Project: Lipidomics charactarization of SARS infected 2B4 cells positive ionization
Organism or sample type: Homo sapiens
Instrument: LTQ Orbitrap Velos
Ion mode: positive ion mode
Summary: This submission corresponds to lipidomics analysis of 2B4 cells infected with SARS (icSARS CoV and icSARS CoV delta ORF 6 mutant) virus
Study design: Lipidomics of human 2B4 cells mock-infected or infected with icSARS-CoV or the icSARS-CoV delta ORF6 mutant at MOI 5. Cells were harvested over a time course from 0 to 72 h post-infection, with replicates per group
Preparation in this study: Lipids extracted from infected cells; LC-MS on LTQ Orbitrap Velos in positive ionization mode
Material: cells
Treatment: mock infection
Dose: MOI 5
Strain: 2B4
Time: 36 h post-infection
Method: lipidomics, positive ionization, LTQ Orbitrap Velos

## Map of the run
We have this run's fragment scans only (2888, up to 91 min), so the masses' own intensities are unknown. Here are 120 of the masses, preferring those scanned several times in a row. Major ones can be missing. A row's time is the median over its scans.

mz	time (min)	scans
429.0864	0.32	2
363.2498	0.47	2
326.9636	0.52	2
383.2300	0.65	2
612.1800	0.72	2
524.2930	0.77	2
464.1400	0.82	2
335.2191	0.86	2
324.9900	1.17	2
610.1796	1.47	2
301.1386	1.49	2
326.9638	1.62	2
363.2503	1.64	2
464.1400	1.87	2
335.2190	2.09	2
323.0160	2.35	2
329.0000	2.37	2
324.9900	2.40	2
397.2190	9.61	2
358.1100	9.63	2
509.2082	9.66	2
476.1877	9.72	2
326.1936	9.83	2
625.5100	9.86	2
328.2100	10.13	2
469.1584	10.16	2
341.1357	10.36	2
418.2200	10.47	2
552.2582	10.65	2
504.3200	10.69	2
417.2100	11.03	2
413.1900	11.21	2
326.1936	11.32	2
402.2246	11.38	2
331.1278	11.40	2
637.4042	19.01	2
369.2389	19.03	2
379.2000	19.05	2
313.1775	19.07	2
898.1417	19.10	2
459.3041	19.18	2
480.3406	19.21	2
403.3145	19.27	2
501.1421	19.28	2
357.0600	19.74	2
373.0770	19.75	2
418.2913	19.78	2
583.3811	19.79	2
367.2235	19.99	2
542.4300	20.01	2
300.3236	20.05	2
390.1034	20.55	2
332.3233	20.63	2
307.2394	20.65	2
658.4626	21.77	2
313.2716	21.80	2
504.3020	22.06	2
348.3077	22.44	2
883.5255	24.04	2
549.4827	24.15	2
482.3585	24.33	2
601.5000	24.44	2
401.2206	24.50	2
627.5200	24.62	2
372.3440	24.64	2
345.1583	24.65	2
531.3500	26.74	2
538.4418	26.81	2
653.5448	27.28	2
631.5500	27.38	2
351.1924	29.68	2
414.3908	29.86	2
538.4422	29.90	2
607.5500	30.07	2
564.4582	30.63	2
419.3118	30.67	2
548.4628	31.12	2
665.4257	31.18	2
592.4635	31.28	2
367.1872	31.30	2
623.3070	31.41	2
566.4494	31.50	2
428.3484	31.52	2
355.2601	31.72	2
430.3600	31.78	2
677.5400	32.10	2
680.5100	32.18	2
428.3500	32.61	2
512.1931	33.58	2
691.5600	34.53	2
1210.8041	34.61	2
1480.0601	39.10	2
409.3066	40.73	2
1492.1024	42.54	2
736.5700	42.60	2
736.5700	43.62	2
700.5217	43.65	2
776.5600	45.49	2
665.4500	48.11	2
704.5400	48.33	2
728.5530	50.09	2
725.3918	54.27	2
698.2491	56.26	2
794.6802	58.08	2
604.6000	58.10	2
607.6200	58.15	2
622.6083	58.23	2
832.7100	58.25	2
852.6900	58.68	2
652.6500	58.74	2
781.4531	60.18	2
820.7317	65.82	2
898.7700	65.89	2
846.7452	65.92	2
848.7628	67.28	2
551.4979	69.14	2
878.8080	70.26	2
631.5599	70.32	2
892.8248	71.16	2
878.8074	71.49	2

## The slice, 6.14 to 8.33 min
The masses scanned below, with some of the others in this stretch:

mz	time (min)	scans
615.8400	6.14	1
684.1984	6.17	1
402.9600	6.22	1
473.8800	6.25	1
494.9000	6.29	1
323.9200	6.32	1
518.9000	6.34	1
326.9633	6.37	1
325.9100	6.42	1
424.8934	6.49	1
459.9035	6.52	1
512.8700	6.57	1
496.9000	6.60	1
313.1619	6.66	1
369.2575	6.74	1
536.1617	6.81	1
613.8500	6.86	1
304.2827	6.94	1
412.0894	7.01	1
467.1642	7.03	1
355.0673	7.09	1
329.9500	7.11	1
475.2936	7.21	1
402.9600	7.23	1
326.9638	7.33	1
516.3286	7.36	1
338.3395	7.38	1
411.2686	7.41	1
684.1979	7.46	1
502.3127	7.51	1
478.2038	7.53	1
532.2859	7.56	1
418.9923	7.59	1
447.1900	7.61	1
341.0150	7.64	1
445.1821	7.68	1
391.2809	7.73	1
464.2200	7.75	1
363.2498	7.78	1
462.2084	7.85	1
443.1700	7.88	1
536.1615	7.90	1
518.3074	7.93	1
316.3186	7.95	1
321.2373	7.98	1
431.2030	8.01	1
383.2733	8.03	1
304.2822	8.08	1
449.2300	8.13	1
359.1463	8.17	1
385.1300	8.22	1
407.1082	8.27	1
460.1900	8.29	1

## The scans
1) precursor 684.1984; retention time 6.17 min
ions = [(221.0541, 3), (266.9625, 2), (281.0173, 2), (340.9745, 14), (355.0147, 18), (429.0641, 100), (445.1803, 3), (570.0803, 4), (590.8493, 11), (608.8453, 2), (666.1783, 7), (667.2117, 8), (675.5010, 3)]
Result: Reads as siloxane background ion. A better scan would help confirm this.

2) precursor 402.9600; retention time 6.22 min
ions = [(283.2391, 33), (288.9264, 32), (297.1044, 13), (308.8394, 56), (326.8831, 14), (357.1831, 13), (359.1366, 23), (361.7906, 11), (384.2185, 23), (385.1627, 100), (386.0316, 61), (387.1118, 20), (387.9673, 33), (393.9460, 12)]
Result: Reads as inorganic or metal-containing ion. A better scan would help confirm this.

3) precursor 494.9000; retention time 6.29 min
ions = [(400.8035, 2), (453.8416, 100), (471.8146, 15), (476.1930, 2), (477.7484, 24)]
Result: Reads as inorganic or metal-containing ion. A better scan would help confirm this.

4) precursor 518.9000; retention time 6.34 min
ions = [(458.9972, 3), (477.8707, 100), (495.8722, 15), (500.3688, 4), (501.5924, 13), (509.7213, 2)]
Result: Reads as inorganic or metal-containing ion. A better scan would help confirm this.

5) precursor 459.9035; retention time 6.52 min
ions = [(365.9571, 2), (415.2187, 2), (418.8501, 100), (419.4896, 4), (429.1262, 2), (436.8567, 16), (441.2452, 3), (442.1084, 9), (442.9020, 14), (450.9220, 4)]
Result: Reads as inorganic or metal-containing ion.

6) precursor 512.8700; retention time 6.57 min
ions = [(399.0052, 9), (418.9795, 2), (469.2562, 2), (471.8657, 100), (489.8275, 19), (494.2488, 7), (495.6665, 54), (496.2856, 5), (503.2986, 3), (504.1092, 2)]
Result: Reads as inorganic or metal-containing ion. A better scan would help confirm this.

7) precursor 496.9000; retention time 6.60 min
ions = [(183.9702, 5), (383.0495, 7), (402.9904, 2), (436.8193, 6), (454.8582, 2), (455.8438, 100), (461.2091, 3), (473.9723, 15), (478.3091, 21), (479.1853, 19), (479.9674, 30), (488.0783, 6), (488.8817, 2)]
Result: Reads as inorganic or metal-containing ion. A better scan would help confirm this.

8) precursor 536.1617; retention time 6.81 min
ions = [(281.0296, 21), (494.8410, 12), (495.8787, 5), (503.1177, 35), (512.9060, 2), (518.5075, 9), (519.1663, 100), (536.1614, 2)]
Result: Reads as siloxane background ion. A better scan would help confirm this.

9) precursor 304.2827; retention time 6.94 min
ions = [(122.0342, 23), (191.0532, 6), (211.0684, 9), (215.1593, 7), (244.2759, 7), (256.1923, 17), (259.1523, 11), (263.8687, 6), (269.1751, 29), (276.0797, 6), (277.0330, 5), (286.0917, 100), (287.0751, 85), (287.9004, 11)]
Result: Best ion formula, uncertain: C17H38NO3+. A better scan would help confirm this. Some main peaks are unassigned, so the spectrum may be mixed.

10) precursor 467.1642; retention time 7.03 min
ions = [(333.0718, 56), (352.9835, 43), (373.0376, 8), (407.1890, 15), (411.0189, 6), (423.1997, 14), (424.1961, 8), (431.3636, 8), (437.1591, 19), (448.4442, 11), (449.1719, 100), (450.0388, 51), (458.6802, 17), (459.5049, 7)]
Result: Best ion formula, uncertain: C24H28NaO8+. Some main peaks are unassigned, so the spectrum may be mixed.

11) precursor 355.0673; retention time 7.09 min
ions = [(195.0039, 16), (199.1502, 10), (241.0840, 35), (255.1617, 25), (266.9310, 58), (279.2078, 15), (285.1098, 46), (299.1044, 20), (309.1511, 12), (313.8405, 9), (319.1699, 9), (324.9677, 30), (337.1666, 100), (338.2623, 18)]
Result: Reads as siloxane background ion. A better scan would help confirm this.

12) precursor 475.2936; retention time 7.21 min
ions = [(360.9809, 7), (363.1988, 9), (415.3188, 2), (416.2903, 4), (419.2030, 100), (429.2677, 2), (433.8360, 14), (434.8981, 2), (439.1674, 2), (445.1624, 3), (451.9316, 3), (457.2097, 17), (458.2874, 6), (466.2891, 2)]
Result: Best ion formula, uncertain: C28H44O4P+. A better scan would help confirm this. Some main peaks are unassigned, so the spectrum may be mixed.

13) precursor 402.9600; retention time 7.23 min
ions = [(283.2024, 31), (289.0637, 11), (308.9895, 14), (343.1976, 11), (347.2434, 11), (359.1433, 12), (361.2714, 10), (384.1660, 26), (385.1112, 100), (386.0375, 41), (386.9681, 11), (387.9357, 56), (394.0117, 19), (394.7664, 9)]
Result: Reads as inorganic or metal-containing ion. A better scan would help confirm this.

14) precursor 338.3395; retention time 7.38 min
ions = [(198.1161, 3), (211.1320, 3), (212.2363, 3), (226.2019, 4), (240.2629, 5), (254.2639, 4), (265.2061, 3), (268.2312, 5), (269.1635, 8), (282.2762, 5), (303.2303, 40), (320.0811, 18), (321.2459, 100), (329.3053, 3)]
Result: Best ion formula, uncertain: C22H44NO+. A better scan would help confirm this. Some main peaks are unassigned, so the spectrum may be mixed.

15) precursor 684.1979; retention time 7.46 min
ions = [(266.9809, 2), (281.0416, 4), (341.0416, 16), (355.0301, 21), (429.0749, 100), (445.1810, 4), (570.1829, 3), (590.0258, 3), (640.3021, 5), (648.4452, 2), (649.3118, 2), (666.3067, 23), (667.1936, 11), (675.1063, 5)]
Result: Reads as siloxane background ion. A better scan would help confirm this.

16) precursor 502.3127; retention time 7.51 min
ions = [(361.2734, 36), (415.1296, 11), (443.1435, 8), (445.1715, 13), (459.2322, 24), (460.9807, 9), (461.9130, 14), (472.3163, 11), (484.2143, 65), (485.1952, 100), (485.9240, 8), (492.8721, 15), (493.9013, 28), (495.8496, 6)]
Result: Best ion formula, uncertain: C29H44NO6+. A better scan would help confirm this. Some main peaks are unassigned, so the spectrum may be mixed.

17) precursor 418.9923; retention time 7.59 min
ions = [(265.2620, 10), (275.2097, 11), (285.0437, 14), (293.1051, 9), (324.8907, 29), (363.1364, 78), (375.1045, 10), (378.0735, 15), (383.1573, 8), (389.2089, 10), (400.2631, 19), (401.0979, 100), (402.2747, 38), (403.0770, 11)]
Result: Reads as inorganic or metal-containing ion. A better scan would help confirm this.

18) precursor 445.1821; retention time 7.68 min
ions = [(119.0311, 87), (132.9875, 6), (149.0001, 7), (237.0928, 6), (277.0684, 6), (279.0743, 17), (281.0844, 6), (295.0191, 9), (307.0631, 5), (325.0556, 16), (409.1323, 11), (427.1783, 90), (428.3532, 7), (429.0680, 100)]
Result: Ion formula C24H29O8+; adduct and structure open. A better scan would help confirm this. Some main peaks are unassigned, so the spectrum may be mixed.

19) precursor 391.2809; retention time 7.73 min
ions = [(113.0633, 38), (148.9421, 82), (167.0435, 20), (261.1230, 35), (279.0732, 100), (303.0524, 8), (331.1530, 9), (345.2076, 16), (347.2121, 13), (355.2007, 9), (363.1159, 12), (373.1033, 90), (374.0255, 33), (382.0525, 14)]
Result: Best ion formula, uncertain: C24H39O4+. Some main peaks are unassigned, so the spectrum may be mixed.

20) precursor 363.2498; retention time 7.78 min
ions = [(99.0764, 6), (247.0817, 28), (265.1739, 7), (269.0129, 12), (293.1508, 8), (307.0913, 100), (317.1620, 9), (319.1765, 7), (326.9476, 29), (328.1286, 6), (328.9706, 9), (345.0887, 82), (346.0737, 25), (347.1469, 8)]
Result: Best ion formula, uncertain: C22H35O4+. Some main peaks are unassigned, so the spectrum may be mixed.

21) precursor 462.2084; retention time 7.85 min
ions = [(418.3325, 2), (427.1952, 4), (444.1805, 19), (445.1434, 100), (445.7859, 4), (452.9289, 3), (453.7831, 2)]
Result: Best ion formula, uncertain: C24H32NO8+. Another ion of the same compound would help confirm this. Some main peaks are unassigned, so the spectrum may be mixed.

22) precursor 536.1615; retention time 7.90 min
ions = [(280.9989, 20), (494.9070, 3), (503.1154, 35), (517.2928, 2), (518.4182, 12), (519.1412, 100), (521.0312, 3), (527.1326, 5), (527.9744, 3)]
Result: Reads as siloxane background ion. A better scan would help confirm this.

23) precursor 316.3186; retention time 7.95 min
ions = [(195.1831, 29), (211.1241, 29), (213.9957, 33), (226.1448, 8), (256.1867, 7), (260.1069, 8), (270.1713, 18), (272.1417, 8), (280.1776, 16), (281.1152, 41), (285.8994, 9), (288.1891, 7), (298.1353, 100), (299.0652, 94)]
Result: Best ion formula, uncertain: C19H42NO2+. Some main peaks are unassigned, so the spectrum may be mixed.

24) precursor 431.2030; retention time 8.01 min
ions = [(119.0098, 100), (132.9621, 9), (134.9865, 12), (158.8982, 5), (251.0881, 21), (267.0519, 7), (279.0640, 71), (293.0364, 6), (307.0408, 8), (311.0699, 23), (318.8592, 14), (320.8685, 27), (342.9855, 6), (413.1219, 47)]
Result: Ion formula C24H31O7+; adduct and structure open. A better scan would help confirm this. Some main peaks are unassigned, so the spectrum may be mixed.

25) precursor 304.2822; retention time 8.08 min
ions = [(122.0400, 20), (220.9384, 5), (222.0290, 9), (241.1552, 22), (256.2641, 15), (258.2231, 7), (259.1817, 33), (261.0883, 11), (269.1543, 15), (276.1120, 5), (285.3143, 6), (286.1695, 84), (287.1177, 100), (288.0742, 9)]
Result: Ion formula C17H38NO3+; adduct and structure open. A better scan would help confirm this. Some main peaks are unassigned, so the spectrum may be mixed.

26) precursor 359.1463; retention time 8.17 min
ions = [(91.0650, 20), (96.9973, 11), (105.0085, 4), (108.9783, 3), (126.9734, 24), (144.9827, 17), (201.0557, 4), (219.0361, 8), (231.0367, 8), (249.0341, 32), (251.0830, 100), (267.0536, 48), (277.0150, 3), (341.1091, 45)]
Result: Best ion formula, uncertain: C20H23O6+. A better scan would help confirm this. Some main peaks are unassigned, so the spectrum may be mixed.

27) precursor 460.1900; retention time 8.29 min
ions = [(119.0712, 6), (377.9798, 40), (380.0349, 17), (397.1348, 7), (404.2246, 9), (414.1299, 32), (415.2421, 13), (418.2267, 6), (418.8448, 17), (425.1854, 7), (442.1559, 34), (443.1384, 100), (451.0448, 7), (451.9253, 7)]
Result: Best ion formula, uncertain: C20H26N7O6+. Some main peaks are unassigned, so the spectrum may be mixed.

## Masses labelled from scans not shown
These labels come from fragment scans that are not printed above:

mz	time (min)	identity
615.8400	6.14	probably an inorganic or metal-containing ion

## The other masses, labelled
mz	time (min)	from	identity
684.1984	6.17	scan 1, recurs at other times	probably a siloxane background ion (perhaps background, or a peak's tail)
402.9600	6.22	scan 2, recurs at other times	probably an inorganic or metal-containing ion (perhaps background, or a peak's tail)
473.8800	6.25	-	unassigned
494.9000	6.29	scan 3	probably an inorganic or metal-containing ion
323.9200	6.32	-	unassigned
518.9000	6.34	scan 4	probably an inorganic or metal-containing ion
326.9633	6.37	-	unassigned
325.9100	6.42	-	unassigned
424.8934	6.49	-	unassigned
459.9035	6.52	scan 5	probably an inorganic or metal-containing ion
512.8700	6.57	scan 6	probably an inorganic or metal-containing ion
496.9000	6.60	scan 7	probably an inorganic or metal-containing ion
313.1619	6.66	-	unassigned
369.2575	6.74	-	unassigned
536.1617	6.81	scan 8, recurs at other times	probably a siloxane background ion (perhaps background, or a peak's tail)
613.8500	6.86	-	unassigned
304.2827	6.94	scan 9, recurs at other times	tentatively C17H38NO3+ (the spectrum may be mixed) (perhaps background, or a peak's tail)
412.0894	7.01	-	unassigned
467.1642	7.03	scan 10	tentatively C24H28NaO8+ (the spectrum may be mixed)
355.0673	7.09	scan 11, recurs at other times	probably a siloxane background ion (perhaps background, or a peak's tail)
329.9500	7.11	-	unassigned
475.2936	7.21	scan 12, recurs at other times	tentatively C28H44O4P+ (the spectrum may be mixed) (perhaps background, or a peak's tail)
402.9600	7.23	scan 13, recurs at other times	probably an inorganic or metal-containing ion (perhaps background, or a peak's tail)
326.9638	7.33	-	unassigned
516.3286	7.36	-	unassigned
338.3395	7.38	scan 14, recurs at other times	tentatively C22H44NO+ (the spectrum may be mixed) (perhaps background, or a peak's tail)
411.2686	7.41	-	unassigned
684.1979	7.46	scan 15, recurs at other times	probably a siloxane background ion (perhaps background, or a peak's tail)
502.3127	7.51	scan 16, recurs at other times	tentatively C29H44NO6+ (the spectrum may be mixed) (perhaps background, or a peak's tail)
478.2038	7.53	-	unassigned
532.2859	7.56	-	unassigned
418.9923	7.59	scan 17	probably an inorganic or metal-containing ion
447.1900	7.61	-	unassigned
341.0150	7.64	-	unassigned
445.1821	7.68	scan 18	probably C24H29O8+ (the spectrum may be mixed)
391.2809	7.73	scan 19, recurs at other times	tentatively C24H39O4+ (the spectrum may be mixed) (perhaps background, or a peak's tail)
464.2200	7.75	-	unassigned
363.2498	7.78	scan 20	tentatively C22H35O4+ (the spectrum may be mixed)
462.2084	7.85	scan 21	tentatively C24H32NO8+ (the spectrum may be mixed)
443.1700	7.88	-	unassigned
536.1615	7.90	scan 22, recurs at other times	probably a siloxane background ion (perhaps background, or a peak's tail)
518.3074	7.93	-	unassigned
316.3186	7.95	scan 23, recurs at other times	tentatively C19H42NO2+ (the spectrum may be mixed) (perhaps background, or a peak's tail)
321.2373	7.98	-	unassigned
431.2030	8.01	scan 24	probably C24H31O7+ (the spectrum may be mixed)
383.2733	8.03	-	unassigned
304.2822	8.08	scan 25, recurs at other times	probably C17H38NO3+ (the spectrum may be mixed) (perhaps background, or a peak's tail)
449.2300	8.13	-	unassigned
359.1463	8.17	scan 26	tentatively C20H23O6+ (the spectrum may be mixed)
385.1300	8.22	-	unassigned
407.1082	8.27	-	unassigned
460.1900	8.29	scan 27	tentatively C20H26N7O6+ (the spectrum may be mixed)